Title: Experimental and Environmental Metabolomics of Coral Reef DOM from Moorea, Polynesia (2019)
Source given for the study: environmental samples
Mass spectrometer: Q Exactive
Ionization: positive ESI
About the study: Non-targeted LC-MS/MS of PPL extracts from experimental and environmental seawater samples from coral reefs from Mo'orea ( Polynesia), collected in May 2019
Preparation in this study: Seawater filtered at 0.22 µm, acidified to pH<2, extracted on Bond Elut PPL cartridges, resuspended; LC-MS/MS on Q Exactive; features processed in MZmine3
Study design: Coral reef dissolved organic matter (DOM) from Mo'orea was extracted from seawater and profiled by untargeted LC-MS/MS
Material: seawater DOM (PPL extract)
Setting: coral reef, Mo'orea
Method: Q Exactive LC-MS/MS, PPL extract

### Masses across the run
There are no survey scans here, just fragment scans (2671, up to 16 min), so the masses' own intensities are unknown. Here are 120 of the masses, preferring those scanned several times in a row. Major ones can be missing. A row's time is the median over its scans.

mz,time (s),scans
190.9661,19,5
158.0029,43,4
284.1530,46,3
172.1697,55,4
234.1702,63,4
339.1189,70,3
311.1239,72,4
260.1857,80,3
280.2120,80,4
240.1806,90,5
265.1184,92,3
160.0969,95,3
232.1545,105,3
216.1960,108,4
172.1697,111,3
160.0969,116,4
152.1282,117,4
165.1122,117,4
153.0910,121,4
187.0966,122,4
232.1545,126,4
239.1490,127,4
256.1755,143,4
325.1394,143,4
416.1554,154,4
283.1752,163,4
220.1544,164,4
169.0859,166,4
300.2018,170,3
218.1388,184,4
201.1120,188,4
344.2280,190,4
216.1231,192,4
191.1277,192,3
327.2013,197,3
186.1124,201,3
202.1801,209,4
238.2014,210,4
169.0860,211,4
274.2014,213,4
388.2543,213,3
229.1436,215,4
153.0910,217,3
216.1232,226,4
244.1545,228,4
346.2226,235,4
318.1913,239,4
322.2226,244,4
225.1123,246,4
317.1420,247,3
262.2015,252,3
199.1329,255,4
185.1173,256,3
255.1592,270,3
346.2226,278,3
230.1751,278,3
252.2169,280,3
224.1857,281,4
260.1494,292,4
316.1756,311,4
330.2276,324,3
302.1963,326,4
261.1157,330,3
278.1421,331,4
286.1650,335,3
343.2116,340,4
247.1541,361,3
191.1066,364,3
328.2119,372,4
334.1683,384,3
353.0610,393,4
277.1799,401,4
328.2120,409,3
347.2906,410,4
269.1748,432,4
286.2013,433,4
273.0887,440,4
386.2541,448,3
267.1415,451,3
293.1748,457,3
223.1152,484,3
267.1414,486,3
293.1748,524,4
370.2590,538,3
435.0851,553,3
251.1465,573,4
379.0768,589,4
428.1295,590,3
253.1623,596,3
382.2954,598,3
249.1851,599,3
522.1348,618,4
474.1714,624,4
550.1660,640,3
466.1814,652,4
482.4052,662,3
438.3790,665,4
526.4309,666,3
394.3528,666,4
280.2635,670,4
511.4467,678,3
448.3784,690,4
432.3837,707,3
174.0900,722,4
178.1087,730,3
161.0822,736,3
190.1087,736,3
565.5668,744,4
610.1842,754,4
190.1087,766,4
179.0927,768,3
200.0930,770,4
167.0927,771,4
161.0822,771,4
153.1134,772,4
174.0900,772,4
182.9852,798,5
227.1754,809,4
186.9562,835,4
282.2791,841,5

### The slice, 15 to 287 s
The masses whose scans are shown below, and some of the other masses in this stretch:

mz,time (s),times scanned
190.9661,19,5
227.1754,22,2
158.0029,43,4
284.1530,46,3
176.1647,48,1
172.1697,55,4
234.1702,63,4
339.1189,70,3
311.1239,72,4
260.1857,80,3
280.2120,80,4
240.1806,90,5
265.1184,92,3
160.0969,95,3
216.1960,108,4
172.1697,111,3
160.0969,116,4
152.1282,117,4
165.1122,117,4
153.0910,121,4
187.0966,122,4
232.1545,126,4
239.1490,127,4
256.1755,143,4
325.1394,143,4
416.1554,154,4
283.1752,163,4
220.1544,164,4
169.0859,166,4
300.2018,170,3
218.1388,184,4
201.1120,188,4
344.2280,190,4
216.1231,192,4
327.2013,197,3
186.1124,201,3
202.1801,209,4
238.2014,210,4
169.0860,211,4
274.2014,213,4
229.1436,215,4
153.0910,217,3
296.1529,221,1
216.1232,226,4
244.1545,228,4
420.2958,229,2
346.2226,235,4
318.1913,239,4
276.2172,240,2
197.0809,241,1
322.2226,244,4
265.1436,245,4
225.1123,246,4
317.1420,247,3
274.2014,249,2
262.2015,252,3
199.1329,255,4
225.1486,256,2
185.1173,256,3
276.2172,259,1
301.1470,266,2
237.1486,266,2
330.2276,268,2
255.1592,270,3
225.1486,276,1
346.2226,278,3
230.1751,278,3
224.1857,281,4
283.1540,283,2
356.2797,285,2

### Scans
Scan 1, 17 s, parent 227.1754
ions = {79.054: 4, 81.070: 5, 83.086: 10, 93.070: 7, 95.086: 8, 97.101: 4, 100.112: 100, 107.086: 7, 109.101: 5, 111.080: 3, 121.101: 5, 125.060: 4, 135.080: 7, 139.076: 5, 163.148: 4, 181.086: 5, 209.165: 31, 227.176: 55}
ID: Composition C12H23N2O2+; not identified further. This scan alone may not settle the call. Confidence 0.95.
Peak assignments: 81.070: C6H9+; 83.086: C6H11+; 93.070: C7H9+; 95.086: C7H11+; 100.112: C6H14N+; 107.086: C8H11+; 109.101: C8H13+; 125.060: C7H9O2+; 135.080: C9H11O+; 139.076: C8H11O2+ (C4H12N2 lost); 209.165: C12H21N2O+ (H2O lost); 227.176: C12H23N2O2+ (precursor)

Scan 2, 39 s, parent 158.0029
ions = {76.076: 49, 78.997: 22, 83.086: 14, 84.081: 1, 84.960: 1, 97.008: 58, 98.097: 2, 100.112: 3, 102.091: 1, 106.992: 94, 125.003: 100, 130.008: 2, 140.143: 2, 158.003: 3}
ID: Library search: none. Formula: undetermined.

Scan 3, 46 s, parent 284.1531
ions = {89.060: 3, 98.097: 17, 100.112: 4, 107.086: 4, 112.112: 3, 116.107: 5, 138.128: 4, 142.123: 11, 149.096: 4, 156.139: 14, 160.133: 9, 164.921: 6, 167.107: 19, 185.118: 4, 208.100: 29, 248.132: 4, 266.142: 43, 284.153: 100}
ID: Best ion formula, uncertain: C11H26NO5S+. This scan alone may not settle the call. Confidence 0.84.
Peak assignments: 89.060: C4H9O2+; 98.097: C6H12N+; 100.112: C6H14N+; 107.086: C8H11+; 112.112: C7H14N+; 116.107: C6H14NO+; 138.128: C9H16N+; 142.123: C8H16NO+; 156.139: C9H18NO+; 160.133: C8H18NO2+; 167.107: C10H15O2+; 185.118: C10H17O3+; 208.100: C8H18NO3S+ (C3H8O2 lost); 248.132: C11H22NO3S+ (2 H2O lost); 266.142: C11H24NO4S+ (H2O lost); 284.153: C11H26NO5S+ (precursor)

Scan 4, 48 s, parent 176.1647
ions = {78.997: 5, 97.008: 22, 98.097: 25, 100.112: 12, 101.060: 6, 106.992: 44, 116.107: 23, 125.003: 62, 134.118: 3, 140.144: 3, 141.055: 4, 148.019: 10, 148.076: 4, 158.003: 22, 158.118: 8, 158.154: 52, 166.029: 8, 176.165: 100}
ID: Likely formula C9H21NO2 ([M+H]+, ion C9H22NO2+).

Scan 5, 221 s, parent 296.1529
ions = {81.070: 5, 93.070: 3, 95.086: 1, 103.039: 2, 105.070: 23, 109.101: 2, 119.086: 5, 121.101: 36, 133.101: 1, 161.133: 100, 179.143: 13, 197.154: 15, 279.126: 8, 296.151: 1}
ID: Best ion formula, uncertain: C12H26NO5S+. Confidence 0.55.
Peak assignments: 81.070: C6H9+; 105.070: C8H9+; 119.086: C9H11+; 161.133: C12H17+; 197.154: C12H21O2+; 279.126: C12H23O5S+ (NH3 lost); 296.151: C12H26NO5S+ (precursor)

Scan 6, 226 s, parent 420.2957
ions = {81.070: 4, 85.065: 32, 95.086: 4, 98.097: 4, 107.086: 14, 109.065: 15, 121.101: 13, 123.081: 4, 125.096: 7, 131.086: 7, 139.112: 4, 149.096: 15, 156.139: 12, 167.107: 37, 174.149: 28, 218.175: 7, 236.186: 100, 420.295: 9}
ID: Composition C21H42NO7+; not identified further. Confidence 0.98.
Peak assignments: 85.065: C5H9O+; 95.086: C7H11+; 98.097: C6H12N+; 107.086: C8H11+; 109.065: C7H9O+; 125.096: C8H13O+; 131.086: C10H11+; 139.112: C9H15O+; 156.139: C9H18NO+; 167.107: C10H15O2+; 174.149: C9H20NO2+; 218.175: C11H24NO3+; 236.186: C11H26NO4+; 420.295: C21H42NO7+ (precursor)

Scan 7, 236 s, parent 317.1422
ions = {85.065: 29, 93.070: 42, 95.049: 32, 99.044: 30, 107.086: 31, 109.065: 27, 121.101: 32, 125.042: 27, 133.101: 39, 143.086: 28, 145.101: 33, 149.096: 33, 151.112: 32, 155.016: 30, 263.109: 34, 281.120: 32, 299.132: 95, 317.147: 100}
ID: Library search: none. Ranked ion formulas (unconfirmed): C15H25O5S+ 0.80. If C15H25O5S+: assigned ions: 299.132 C15H23O4S+, 281.120 C15H21O3S+, 263.109 C15H19O2S+, 155.016 C7H7O2S+, 151.112 C10H15O+, 145.101 C11H13+, 143.086 C11H11+, 125.042 C7H9S+, 109.065 C7H9O+, 107.086 C8H11+, 99.044 C5H7O2+, 95.049 C6H7O+, 93.070 C7H9+, 85.065 C5H9O+. Mass differences fit H2O to 299.132, 2 H2O to 281.120.

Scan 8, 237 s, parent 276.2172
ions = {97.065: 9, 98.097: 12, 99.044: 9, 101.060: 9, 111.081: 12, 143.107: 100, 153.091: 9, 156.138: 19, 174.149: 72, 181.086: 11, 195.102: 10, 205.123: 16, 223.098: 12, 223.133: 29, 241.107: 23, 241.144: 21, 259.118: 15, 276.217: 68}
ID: Best ion formula, uncertain: C14H30NO4+. This scan alone may not settle the call. Confidence 0.74.
Peak assignments: 97.065: C6H9O+; 98.097: C6H12N+; 99.044: C5H7O2+; 101.060: C5H9O2+; 111.081: C7H11O+; 143.107: C8H15O2+; 156.138: C9H18NO+; 174.149: C9H20NO2+; 276.217: C14H30NO4+ (precursor)

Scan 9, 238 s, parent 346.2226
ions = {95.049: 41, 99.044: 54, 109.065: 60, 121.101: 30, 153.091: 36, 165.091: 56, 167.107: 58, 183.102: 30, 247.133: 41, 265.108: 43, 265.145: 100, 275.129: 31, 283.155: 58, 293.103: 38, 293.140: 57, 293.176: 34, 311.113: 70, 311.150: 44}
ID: Likely formula C17H28O6 ([M+NH4]+, ion C17H32NO6+). Confidence 0.75.
Peak assignments: 95.049: C6H7O+; 99.044: C5H7O2+; 109.065: C7H9O+; 153.091: C9H13O2+; 165.091: C10H13O2+; 167.107: C10H15O2+; 183.102: C10H15O3+; 247.133: C15H19O3+; 283.155: C15H23O5+; 293.176: C17H25O4+ (2 H2O + NH3 lost)

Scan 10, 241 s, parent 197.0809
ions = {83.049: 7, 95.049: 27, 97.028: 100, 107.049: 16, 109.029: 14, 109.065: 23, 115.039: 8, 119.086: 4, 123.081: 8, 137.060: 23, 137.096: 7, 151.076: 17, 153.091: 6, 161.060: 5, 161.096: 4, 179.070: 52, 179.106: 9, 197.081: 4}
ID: Composition C10H13O4+; not identified further. Confidence 1.00.
Peak assignments: 83.049: C5H7O+; 95.049: C6H7O+; 97.028: C5H5O2+; 107.049: C7H7O+ (C3H6O3 lost); 109.029: C6H5O2+ (C4H8O2 lost); 109.065: C7H9O+ (C3H4O3 lost); 115.039: C5H7O3+ (C5H6O lost); 137.060: C8H9O2+ (C2H4O2 lost); 151.076: C9H11O2+ (CH2O2 lost); 153.091: C9H13O2+ (CO2 lost); 161.060: C10H9O2+ (2 H2O lost); 179.070: C10H11O3+ (H2O lost); 197.081: C10H13O4+ (precursor)

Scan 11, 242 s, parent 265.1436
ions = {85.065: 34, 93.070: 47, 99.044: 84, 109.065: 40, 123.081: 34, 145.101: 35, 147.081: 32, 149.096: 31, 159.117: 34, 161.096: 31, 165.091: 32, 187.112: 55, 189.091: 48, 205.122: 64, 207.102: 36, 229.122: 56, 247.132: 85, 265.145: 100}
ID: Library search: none. Formula: undetermined. Mass differences fit 2 H2O to 229.122, C2H4O2 to 205.122. Small ions: 165.091 C10H13O2+, 159.117 C12H15+, 145.101 C11H13+, 109.065 C7H9O+, 99.044 C5H7O2+, 93.070 C7H9+, 85.065 C5H9O+.

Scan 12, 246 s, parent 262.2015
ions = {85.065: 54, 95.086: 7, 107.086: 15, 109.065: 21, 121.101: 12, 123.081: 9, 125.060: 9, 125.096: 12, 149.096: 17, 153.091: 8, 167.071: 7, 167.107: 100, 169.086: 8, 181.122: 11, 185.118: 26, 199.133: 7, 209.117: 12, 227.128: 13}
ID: Likely formula C13H24O4 ([M+NH4]+, ion C13H28NO4+). Confidence 0.79.
Peak assignments: 85.065: C5H9O+; 95.086: C7H11+; 107.086: C8H11+; 109.065: C7H9O+; 125.060: C7H9O2+; 125.096: C8H13O+; 167.107: C10H15O2+; 181.122: C11H17O2+; 185.118: C10H17O3+; 199.133: C11H19O3+

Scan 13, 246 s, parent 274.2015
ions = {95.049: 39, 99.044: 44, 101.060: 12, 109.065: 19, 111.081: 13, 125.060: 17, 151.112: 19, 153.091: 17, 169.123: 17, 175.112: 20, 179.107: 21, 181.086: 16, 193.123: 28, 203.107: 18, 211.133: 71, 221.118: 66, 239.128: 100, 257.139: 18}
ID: Composition C14H28NO4+; not identified further. Confidence 0.97.
Peak assignments: 95.049: C6H7O+; 99.044: C5H7O2+; 101.060: C5H9O2+; 109.065: C7H9O+; 111.081: C7H11O+; 125.060: C7H9O2+; 169.123: C10H17O2+; 175.112: C12H15O+; 179.107: C11H15O2+; 193.123: C12H17O2+; 211.133: C12H19O3+

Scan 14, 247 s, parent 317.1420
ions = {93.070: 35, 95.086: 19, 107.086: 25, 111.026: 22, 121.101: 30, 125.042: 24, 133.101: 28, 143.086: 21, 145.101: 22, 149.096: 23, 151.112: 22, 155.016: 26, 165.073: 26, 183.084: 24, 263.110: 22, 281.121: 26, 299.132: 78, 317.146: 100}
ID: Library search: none. Ranked ion formulas (unconfirmed): C15H25O5S+ 0.89. If C15H25O5S+: fragment formulas: 299.132 C15H23O4S+, 281.121 C15H21O3S+, 263.110 C15H19O2S+, 183.084 C10H15OS+, 165.073 C10H13S+, 155.016 C7H7O2S+, 151.112 C10H15O+, 145.101 C11H13+, 143.086 C11H11+, 125.042 C7H9S+, 111.026 C6H7S+, 107.086 C8H11+, 95.086 C7H11+, 93.070 C7H9+. Mass differences fit H2O to 299.132, 2 H2O to 281.121, 3 H2O to 263.110.

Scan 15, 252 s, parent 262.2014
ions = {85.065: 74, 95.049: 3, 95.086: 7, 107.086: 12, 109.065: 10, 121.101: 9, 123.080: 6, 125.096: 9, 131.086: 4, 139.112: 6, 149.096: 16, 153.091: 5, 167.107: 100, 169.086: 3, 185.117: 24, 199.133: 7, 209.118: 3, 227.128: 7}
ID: Likely formula C13H24O4 ([M+NH4]+, ion C13H28NO4+). Confidence 0.80.
Peak assignments: 85.065: C5H9O+; 95.086: C7H11+; 107.086: C8H11+; 109.065: C7H9O+; 125.096: C8H13O+; 131.086: C10H11+; 139.112: C9H15O+; 167.107: C10H15O2+; 185.117: C10H17O3+; 199.133: C11H19O3+

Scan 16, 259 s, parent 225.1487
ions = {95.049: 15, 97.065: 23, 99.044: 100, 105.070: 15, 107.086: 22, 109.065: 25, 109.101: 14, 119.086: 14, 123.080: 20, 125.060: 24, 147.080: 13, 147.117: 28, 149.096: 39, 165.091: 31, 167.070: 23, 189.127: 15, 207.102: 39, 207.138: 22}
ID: Likely formula C13H20O3 ([M+H]+, ion C13H21O3+). Confidence 0.75.
Peak assignments: 95.049: C6H7O+; 97.065: C6H9O+; 99.044: C5H7O2+; 105.070: C8H9+; 107.086: C8H11+; 109.065: C7H9O+; 109.101: C8H13+; 119.086: C9H11+; 125.060: C7H9O2+; 147.080: C10H11O+; 147.117: C11H15+ (C2H6O3 lost); 165.091: C10H13O2+ (C3H8O lost); 167.070: C9H11O3+ (C4H10 lost); 189.127: C13H17O+ (2 H2O lost); 207.138: C13H19O2+ (H2O lost)

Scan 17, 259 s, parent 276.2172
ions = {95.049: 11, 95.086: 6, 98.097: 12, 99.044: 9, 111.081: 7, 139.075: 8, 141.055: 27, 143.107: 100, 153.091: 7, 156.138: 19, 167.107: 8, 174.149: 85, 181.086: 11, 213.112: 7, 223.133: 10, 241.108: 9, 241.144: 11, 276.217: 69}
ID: Best ion formula, uncertain: C14H30NO4+. Confidence 0.75.
Peak assignments: 95.049: C6H7O+; 95.086: C7H11+; 98.097: C6H12N+; 99.044: C5H7O2+; 111.081: C7H11O+; 139.075: C8H11O2+; 141.055: C7H9O3+; 143.107: C8H15O2+; 156.138: C9H18NO+; 174.149: C9H20NO2+; 276.217: C14H30NO4+ (precursor)

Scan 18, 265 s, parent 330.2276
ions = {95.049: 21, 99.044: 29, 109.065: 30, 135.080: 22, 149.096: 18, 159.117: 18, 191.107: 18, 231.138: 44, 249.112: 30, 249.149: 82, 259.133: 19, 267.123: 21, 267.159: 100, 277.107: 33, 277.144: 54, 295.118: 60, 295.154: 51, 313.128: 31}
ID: Likely formula C17H28O5 ([M+NH4]+, ion C17H32NO5+). Confidence 0.78.
Peak assignments: 95.049: C6H7O+; 99.044: C5H7O2+; 109.065: C7H9O+; 135.080: C9H11O+; 159.117: C12H15+; 231.138: C15H19O2+; 249.149: C15H21O3+; 267.159: C15H23O4+

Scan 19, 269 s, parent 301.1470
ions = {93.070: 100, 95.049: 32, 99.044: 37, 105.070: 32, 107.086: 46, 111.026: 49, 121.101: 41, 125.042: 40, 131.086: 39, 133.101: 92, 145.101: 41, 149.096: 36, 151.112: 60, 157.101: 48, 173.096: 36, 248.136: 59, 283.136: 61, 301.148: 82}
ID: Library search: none. Ranked ion formulas (unconfirmed): C15H25O4S+ 0.89. If C15H25O4S+: assigned ions: 283.136 C15H23O3S+, 173.096 C12H13O+, 157.101 C12H13+, 151.112 C10H15O+, 145.101 C11H13+, 131.086 C10H11+, 125.042 C7H9S+, 111.026 C6H7S+, 107.086 C8H11+, 105.070 C8H9+, 99.044 C5H7O2+, 95.049 C6H7O+, 93.070 C7H9+. Mass differences fit H2O to 283.136.

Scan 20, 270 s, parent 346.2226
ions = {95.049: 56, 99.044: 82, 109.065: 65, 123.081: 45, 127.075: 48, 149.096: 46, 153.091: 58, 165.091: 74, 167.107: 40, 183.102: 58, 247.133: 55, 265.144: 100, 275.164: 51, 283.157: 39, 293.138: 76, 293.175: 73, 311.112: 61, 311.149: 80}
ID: Likely formula C17H28O6 ([M+NH4]+, ion C17H32NO6+). Confidence 0.73.
Peak assignments: 95.049: C6H7O+; 99.044: C5H7O2+; 109.065: C7H9O+; 127.075: C7H11O2+; 153.091: C9H13O2+; 165.091: C10H13O2+; 167.107: C10H15O2+; 183.102: C10H15O3+; 247.133: C15H19O3+; 265.144: C15H21O4+; 275.164: C17H23O3+; 293.175: C17H25O4+ (2 H2O + NH3 lost)

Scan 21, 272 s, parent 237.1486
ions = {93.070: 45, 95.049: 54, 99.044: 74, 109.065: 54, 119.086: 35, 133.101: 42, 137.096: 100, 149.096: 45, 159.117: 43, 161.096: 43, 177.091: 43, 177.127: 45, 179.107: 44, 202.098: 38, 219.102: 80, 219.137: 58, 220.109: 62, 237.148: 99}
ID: Likely formula C14H20O3 ([M+H]+, ion C14H21O3+). Confidence 0.85.
Peak assignments: 93.070: C7H9+; 95.049: C6H7O+; 99.044: C5H7O2+; 109.065: C7H9O+; 119.086: C9H11+; 137.096: C9H13O+; 159.117: C12H15+ (C2H6O3 lost); 161.096: C11H13O+ (C3H8O2 lost); 177.091: C11H13O2+ (C3H8O lost); 177.127: C12H17O+ (C2H4O2 lost); 179.107: C11H15O2+ (C3H6O lost); 219.137: C14H19O2+ (H2O lost); 237.148: C14H21O3+ (precursor)
Chance of each structure for C14H20O3 [M+H]+: 42% CC(=O)C=C(C)C12OOC(C=C1C)CC2(C)C; 8% 6-[3-[(E)-5-oxohex-3-enyl]oxiran-2-yl]hex-3-en-2-one, CC(=O)C=CCCC1OC1CCC=CC(C)=O; 7% CC(=O)C=C(C)C12OC1(C)C1OC1CC2(C)C; 43% something else

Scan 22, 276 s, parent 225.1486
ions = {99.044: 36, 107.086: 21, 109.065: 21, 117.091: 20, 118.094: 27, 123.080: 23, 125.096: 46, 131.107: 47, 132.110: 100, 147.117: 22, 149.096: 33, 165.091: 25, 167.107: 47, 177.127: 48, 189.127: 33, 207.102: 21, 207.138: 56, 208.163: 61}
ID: Likely formula C13H20O3 ([M+H]+, ion C13H21O3+). Confidence 0.87.
Peak assignments: 99.044: C5H7O2+; 107.086: C8H11+; 109.065: C7H9O+; 117.091: C6H13O2+; 125.096: C8H13O+; 131.107: C7H15O2+ (C6H6O lost); 147.117: C11H15+ (C2H6O3 lost); 165.091: C10H13O2+ (C3H8O lost); 167.107: C10H15O2+ (C3H6O lost); 177.127: C12H17O+ (CH4O2 lost); 189.127: C13H17O+ (2 H2O lost); 207.138: C13H19O2+ (H2O lost)

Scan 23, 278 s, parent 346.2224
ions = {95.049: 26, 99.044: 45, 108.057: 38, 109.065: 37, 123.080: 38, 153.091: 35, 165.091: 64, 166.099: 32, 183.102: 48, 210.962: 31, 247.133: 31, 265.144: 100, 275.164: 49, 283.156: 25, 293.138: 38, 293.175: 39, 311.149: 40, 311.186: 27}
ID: Likely formula C17H28O6 ([M+NH4]+, ion C17H32NO6+). Confidence 0.72.
Peak assignments: 95.049: C6H7O+; 99.044: C5H7O2+; 108.057: C7H8O+•; 109.065: C7H9O+; 153.091: C9H13O2+; 165.091: C10H13O2+; 166.099: C10H14O2+•; 183.102: C10H15O3+; 247.133: C15H19O3+; 265.144: C15H21O4+; 275.164: C17H23O3+; 293.175: C17H25O4+ (2 H2O + NH3 lost); 311.186: C17H27O5+ (H2O + NH3 lost)

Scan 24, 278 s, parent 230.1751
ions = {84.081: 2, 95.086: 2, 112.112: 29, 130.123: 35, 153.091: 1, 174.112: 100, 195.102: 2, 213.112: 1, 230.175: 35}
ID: [M+H]+ of C12H23NO3, probably Icaridin, CCC(C)OC(=O)N1CCCCC1CCO. Confidence 0.81. Likely class: Piperidines.
Peak assignments: 112.112: C7H14N+; 130.123: C7H16NO+ from *N1CCCCC1CCO; 174.112: C8H16NO3+ from *OC(=O)N1CCCCC1CCO; 230.175: C12H24NO3+ (precursor)
Chance of each structure for C12H23NO3 [M+H]+: 81% Icaridin, CCC(C)OC(=O)N1CCCCC1CCO; 19% something else

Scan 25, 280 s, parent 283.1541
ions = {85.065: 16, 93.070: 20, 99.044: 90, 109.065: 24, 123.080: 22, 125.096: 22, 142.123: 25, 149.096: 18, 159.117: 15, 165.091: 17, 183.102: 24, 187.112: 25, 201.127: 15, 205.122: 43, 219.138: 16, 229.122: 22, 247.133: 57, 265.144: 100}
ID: Likely formula C15H22O5 ([M+H]+, ion C15H23O5+). Confidence 0.76.
Peak assignments: 85.065: C5H9O+; 93.070: C7H9+; 99.044: C5H7O2+; 109.065: C7H9O+; 125.096: C8H13O+; 159.117: C12H15+; 165.091: C10H13O2+; 183.102: C10H15O3+; 187.112: C13H15O+; 201.127: C14H17O+; 205.122: C13H17O2+ (C2H6O3 lost); 219.138: C14H19O2+ (CH2O2 + H2O lost); 229.122: C15H17O2+ (3 H2O lost); 247.133: C15H19O3+ (2 H2O lost); 265.144: C15H21O4+ (H2O lost)
Chance of each structure for C15H22O5 [M+H]+: 24% artemisinin, CC1CCC2C(C)C(=O)OC3OC4(C)CCC1C32OO4; 7% CCC1C(=O)OC2OC3(C)CCC4CCCC1C42OO3; 6% CC1COC2OC3(C)CCC4C(C)C(=O)CC1C24OO3; 6% CC1CCC2CC(=O)OC3(C)OC4(C)CCC1C23OO4; 5% CC12CC3OC4CCC(=O)OC4CC3OC1CCCO2; 52% something else

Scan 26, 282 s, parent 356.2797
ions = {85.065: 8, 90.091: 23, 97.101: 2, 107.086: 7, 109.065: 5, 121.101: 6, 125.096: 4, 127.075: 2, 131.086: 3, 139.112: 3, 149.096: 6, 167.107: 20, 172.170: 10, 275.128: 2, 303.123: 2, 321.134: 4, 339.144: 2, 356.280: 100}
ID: Best ion formula, uncertain: C20H38NO4+. Confidence 0.84.
Peak assignments: 85.065: C5H9O+; 90.091: C4H12NO+; 97.101: C7H13+; 107.086: C8H11+; 109.065: C7H9O+; 125.096: C8H13O+; 127.075: C7H11O2+; 131.086: C10H11+; 139.112: C9H15O+; 167.107: C10H15O2+; 172.170: C10H22NO+; 356.280: C20H38NO4+ (precursor)

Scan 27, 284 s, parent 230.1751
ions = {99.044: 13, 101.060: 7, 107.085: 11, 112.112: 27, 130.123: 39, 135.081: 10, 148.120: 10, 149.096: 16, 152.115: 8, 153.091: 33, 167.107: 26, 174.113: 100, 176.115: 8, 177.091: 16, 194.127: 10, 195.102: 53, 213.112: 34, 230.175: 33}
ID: [M+H]+ of C12H23NO3; a weak lead is Icaridin, CCC(C)OC(=O)N1CCCCC1CCO or something close to it. Confidence 0.56.
Peak assignments: 99.044: C5H7O2+; 101.060: C5H9O2+; 107.085: C8H11+; 112.112: C7H14N+; 130.123: C7H16NO+; 135.081: C9H11O+; 153.091: C9H13O2+; 167.107: C10H15O2+; 174.113: C8H16NO3+ (C4H8 lost); 230.175: C12H24NO3+ (precursor)

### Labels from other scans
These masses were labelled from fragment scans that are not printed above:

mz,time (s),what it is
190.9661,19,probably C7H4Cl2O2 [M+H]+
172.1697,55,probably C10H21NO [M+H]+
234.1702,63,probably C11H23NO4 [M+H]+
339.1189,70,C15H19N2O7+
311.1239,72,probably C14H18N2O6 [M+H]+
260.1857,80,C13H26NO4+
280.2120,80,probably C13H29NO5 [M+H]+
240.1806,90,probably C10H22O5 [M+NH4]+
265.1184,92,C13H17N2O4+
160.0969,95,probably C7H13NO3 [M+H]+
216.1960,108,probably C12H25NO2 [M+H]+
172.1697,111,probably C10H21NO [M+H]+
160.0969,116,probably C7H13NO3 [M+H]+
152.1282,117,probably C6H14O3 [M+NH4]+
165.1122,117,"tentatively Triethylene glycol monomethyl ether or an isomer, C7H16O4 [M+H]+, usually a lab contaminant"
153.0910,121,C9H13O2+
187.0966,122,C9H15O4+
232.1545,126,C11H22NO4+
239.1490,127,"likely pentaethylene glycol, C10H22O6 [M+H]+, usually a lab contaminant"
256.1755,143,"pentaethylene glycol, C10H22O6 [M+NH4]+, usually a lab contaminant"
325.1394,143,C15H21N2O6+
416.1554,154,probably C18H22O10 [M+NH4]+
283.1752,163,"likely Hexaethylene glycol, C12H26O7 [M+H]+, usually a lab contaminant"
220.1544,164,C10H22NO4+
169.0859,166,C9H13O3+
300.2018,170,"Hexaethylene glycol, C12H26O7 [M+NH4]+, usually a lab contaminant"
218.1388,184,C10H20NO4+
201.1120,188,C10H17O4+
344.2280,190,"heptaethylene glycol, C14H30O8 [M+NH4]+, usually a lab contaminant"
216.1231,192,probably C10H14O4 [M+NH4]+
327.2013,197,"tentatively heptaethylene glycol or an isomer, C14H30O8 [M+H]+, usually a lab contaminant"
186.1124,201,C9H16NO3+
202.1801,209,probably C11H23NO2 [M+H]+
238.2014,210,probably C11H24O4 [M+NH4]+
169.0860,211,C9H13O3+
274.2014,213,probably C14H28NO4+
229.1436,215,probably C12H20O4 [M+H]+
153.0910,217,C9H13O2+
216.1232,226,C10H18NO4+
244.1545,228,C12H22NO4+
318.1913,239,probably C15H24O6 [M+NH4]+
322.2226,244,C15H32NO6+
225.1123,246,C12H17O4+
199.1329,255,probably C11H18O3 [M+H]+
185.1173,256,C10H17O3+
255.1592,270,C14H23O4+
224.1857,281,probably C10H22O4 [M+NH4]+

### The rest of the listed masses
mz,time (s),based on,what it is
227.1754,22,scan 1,probably C12H23N2O2+
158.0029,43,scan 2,unknown
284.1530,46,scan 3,tentatively C11H26NO5S+
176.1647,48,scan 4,probably C9H21NO2 [M+H]+
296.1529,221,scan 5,tentatively C12H26NO5S+
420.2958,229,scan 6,C21H42NO7+
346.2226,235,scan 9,probably C17H28O6 [M+NH4]+
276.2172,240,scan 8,tentatively C14H30NO4+
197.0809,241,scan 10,C10H13O4+
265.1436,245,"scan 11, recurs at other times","unknown (perhaps background, or a peak's tail)"
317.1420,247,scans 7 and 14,unknown
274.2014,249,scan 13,C14H28NO4+
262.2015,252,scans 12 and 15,probably C13H24O4 [M+NH4]+
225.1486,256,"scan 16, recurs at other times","probably C13H20O3 [M+H]+ (perhaps background, or a peak's tail)"
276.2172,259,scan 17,tentatively C14H30NO4+
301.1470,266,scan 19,unknown
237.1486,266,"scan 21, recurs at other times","probably C14H20O3 [M+H]+ (perhaps background, or a peak's tail)"
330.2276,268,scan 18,probably C17H28O5 [M+NH4]+
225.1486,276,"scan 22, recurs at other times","probably C13H20O3 [M+H]+ (perhaps background, or a peak's tail)"
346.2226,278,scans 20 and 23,probably C17H28O6 [M+NH4]+
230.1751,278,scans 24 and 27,"likely Icaridin, C12H23NO3 [M+H]+"
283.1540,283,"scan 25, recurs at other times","probably C15H22O5 [M+H]+ (perhaps background, or a peak's tail)"
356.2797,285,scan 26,tentatively C20H38NO4+